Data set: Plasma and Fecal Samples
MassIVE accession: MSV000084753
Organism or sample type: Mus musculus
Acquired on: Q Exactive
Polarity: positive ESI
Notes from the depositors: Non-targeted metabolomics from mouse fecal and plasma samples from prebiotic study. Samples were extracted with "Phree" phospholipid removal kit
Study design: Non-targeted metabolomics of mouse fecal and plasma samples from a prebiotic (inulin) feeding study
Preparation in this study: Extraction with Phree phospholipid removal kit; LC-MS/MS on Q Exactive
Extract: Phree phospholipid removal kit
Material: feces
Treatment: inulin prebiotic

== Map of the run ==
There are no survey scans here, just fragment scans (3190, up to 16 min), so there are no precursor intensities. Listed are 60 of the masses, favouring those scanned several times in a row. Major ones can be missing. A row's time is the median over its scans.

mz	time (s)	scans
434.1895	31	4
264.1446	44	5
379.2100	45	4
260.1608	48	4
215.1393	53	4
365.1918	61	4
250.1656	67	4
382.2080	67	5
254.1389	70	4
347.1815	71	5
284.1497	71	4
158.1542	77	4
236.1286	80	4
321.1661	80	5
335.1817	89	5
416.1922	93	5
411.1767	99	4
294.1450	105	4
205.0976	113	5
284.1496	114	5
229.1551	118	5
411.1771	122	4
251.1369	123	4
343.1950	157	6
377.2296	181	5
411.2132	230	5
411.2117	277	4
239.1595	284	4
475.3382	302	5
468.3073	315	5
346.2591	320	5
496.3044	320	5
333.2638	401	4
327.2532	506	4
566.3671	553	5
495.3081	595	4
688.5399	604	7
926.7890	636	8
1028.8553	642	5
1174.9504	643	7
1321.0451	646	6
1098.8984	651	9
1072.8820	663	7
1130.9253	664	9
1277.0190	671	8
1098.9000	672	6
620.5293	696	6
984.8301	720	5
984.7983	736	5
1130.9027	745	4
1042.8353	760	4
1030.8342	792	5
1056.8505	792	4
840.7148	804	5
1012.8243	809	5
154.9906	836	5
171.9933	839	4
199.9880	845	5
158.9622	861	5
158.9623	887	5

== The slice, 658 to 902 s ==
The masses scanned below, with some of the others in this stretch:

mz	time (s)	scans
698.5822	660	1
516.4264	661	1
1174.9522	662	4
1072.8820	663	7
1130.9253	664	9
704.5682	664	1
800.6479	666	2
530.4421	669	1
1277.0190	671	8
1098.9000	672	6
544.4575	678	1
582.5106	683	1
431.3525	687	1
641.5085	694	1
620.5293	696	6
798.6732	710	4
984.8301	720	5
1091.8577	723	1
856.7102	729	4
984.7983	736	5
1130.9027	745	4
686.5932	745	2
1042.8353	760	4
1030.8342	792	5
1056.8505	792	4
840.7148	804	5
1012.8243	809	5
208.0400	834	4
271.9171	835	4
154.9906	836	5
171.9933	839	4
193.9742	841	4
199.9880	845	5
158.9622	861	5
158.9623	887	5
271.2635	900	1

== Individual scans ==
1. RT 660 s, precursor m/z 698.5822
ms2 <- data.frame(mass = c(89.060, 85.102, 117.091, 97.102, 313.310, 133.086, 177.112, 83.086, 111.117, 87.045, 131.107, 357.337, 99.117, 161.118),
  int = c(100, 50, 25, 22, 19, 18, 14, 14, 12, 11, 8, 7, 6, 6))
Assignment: Likely formula C37H76O10 ([M+NH4]+, ion C37H80NO10+). Confidence 0.79. Class: Organooxygen compounds.
Peak assignments: 357.337 C22H45O3+; 313.310 C20H41O2+; 161.118 C8H17O3+; 131.107 C7H15O2+; 117.091 C6H13O2+; 111.117 C8H15+; 99.117 C7H15+; 97.102 C7H13+; 87.045 C4H7O2+; 85.102 C6H13+; 83.086 C6H11+
Candidates for C37H76O10 [M+NH4]+, with the chance of each: CCCCCCCCCCCCCCOCC(C)OCC(C)OCC(C)OCC(C)OCC(C)OCCOCCOCCOCCO 0.10; not listed 0.90

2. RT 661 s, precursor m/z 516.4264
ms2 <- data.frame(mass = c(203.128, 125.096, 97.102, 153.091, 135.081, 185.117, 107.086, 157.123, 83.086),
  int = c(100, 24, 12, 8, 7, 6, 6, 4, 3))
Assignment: Likely formula C29H54O6 ([M+NH4]+, ion C29H58NO6+). Confidence 1.00. Class: Fatty Acyls.
Peak assignments: 203.128 C10H19O4+; 185.117 C10H17O3+; 153.091 C9H13O2+; 135.081 C9H11O+; 125.096 C8H13O+; 107.086 C8H11+; 97.102 C7H13+

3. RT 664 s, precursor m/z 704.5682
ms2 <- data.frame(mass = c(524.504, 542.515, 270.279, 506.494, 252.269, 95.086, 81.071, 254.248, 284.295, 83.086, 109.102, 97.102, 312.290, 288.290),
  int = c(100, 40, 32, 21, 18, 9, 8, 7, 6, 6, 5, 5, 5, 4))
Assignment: Likely formula C39H77NO9 ([M+H]+, ion C39H78NO9+). Confidence 0.98. Class: Sphingolipids.
Peak assignments: 542.515 C33H68NO4+; 524.504 C33H66NO3+; 506.494 C33H64NO2+; 312.290 C19H38NO2+; 288.290 C17H38NO2+; 284.295 C18H38NO+; 270.279 C17H36NO+; 254.248 C16H32NO+; 252.269 C17H34N+; 109.102 C8H13+; 97.102 C7H13+; 95.086 C7H11+; 83.086 C6H11+; 81.071 C6H9+

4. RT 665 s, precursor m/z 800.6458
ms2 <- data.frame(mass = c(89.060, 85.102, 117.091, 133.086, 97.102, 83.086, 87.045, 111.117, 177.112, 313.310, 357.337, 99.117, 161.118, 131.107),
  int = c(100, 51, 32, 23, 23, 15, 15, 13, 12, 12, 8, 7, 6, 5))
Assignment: Likely formula C42H86O12 ([M+NH4]+, ion C42H90NO12+). Confidence 0.92.
Peak assignments: 357.337 C22H45O3+; 313.310 C20H41O2+; 161.118 C8H17O3+; 131.107 C7H15O2+; 117.091 C6H13O2+; 111.117 C8H15+; 99.117 C7H15+; 97.102 C7H13+; 87.045 C4H7O2+; 85.102 C6H13+; 83.086 C6H11+
Candidates for C42H86O12 [M+NH4]+, with the chance of each: CCCCCCCCCCCCCCOCC(C)OCC(C)OCC(C)OCC(C)OCC(C)OCC(C)OCCOCCOCCOCCOCCO 0.25; not listed 0.75

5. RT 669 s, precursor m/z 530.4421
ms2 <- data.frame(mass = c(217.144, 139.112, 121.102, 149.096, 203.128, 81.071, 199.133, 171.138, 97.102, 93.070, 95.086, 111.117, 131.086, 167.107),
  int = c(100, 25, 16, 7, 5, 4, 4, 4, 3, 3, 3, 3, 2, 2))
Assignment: Likely formula C30H56O6 ([M+NH4]+, ion C30H60NO6+). Confidence 0.98. Class: Fatty Acyls.
Peak assignments: 217.144 C11H21O4+; 203.128 C10H19O4+; 199.133 C11H19O3+; 149.096 C10H13O+; 139.112 C9H15O+; 121.102 C9H13+; 81.071 C6H9+

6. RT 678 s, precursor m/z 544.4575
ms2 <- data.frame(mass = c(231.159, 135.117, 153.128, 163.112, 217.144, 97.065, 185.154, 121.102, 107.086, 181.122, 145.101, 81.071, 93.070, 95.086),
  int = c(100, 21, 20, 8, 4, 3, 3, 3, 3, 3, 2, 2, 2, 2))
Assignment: Likely formula C31H58O6 ([M+NH4]+, ion C31H62NO6+). Confidence 0.99. Class: Fatty Acyls.
Peak assignments: 231.159 C12H23O4+; 163.112 C11H15O+; 153.128 C10H17O+; 135.117 C10H15+

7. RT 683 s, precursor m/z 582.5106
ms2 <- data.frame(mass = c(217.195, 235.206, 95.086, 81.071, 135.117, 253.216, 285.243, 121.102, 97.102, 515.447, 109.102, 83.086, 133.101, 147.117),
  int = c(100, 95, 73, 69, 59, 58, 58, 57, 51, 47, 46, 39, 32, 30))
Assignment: Level 4: C35H64O5 | [M+NH4]+.
Peak assignments: 515.447 C34H59O3+; 285.243 C17H33O3+; 253.216 C16H29O2+; 235.206 C16H27O+; 217.195 C16H25+; 147.117 C11H15+; 135.117 C10H15+; 133.101 C10H13+; 121.102 C9H13+; 109.102 C8H13+; 97.102 C7H13+; 95.086 C7H11+; 83.086 C6H11+; 81.071 C6H9+

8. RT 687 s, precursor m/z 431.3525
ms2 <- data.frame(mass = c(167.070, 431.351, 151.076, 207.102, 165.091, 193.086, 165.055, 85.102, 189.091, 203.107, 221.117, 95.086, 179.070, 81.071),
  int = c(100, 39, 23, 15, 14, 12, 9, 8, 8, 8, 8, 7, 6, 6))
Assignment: Composition C28H47O3+; not identified further. Confidence 0.99. Class: Prenol lipids.
Peak assignments: 431.351 C28H47O3+ precursor; 221.117 C13H17O3+; 207.102 C12H15O3+; 203.107 C13H15O2+; 193.086 C11H13O3+; 189.091 C12H13O2+; 179.070 C10H11O3+; 167.070 C9H11O3+; 165.091 C10H13O2+; 165.055 C9H9O3+; 151.076 C9H11O2+; 95.086 C7H11+; 85.102 C6H13+; 81.071 C6H9+

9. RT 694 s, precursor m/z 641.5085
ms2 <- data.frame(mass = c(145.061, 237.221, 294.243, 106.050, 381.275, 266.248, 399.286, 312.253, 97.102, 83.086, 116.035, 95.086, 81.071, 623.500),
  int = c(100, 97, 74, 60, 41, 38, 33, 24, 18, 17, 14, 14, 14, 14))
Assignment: Likely formula C36H68N2O7 ([M+H]+, ion C36H69N2O7+). Confidence 0.99. Class: Carboxylic acids and derivatives.
Peak assignments: 623.500 C36H67N2O6+; 399.286 C21H39N2O5+; 381.275 C21H37N2O4+; 312.253 C18H34NO3+; 294.243 C18H32NO2+; 266.248 C17H32NO+; 237.221 C16H29O+; 145.061 C5H9N2O3+; 116.035 C4H6NO3+; 106.050 C3H8NO3+; 97.102 C7H13+; 95.086 C7H11+; 83.086 C6H11+; 81.071 C6H9+
Candidates for C36H68N2O7 [M+H]+, with the chance of each: CC(C)CCCCCCCCCCCC(=O)OC(CCCCCCCCCCC(C)C)CC(=O)NCC(=O)NC(CO)C(=O)O 0.10; Topostin D (D640), CCCCCCCCCCCCCC(CC(=O)NCC(=O)NC(CO)C(=O)O)OC(=O)CCCCCCCCCCCC(C)C 0.08; not listed 0.82

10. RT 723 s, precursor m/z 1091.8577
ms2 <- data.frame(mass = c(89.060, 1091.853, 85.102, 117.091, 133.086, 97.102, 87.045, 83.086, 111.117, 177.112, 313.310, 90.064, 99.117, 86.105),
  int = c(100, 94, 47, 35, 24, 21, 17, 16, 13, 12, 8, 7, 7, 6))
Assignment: Low-mass fragments fit 133.086 C6H13O3+, 117.091 C6H13O2+, 111.117 C8H15+, 99.117 C7H15+, 97.102 C7H13+, 89.060 C4H9O2+, 87.045 C4H7O2+, 85.102 C6H13+, 83.086 C6H11+. Often a marker: 133.086 (polyethylene glycol unit), 89.060 (polyethylene glycol unit); isomers are possible.

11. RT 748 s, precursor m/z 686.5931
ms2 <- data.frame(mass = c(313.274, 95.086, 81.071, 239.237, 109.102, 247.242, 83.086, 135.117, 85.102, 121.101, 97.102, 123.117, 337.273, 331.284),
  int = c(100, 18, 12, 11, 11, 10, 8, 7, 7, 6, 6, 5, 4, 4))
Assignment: Best ion formula, uncertain: C40H80NO7+. Confidence 0.85.
Peak assignments: 313.274 C19H37O3+; 247.242 C18H31+; 239.237 C16H31O+; 135.117 C10H15+; 123.117 C9H15+; 121.101 C9H13+; 109.102 C8H13+; 97.102 C7H13+; 95.086 C7H11+; 85.102 C6H13+; 83.086 C6H11+; 81.071 C6H9+

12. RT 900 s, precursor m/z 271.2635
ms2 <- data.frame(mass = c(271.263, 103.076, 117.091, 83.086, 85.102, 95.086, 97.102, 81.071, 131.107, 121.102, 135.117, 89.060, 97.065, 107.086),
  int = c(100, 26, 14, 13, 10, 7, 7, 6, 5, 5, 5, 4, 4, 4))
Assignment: Likely formula C17H34O2 ([M+H]+, ion C17H35O2+). Confidence 0.99. Class: Fatty Acyls.
Peak assignments: 271.263 C17H35O2+ precursor; 135.117 C10H15+; 131.107 C7H15O2+; 121.102 C9H13+; 117.091 C6H13O2+; 107.086 C8H11+; 103.076 C5H11O2+; 97.102 C7H13+; 97.065 C6H9O+; 95.086 C7H11+; 85.102 C6H13+; 83.086 C6H11+; 81.071 C6H9+
Candidates for C17H34O2 [M+H]+, with the chance of each: Methyl hexadecanoate, CCCCCCCCCCCCCCCC(=O)OC 0.12; not listed 0.88

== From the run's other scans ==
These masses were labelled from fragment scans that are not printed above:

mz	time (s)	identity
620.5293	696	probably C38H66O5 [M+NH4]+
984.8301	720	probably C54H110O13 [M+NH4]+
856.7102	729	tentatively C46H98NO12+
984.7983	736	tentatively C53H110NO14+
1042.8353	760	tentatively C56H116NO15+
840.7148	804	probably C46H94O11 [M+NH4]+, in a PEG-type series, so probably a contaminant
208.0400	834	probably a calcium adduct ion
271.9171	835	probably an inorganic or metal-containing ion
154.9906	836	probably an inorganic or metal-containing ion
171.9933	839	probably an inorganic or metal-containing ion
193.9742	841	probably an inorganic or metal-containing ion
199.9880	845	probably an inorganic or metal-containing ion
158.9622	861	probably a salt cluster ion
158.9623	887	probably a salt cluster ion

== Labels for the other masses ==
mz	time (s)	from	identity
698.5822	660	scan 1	probably C37H76O10 [M+NH4]+
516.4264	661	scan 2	probably C29H54O6 [M+NH4]+
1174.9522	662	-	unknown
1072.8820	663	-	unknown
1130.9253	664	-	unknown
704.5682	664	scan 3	probably C39H77NO9 [M+H]+
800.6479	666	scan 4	probably C42H86O12 [M+NH4]+
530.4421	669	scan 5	probably C30H56O6 [M+NH4]+
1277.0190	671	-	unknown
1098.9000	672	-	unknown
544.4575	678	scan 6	probably C31H58O6 [M+NH4]+
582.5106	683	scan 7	probably C35H64O5 [M+NH4]+
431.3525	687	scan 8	C28H47O3+
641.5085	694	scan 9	probably C36H68N2O7 [M+H]+
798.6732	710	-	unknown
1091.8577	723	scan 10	unknown
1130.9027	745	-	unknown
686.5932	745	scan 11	tentatively C40H80NO7+
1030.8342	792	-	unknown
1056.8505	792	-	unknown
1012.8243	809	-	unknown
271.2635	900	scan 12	probably C17H34O2 [M+H]+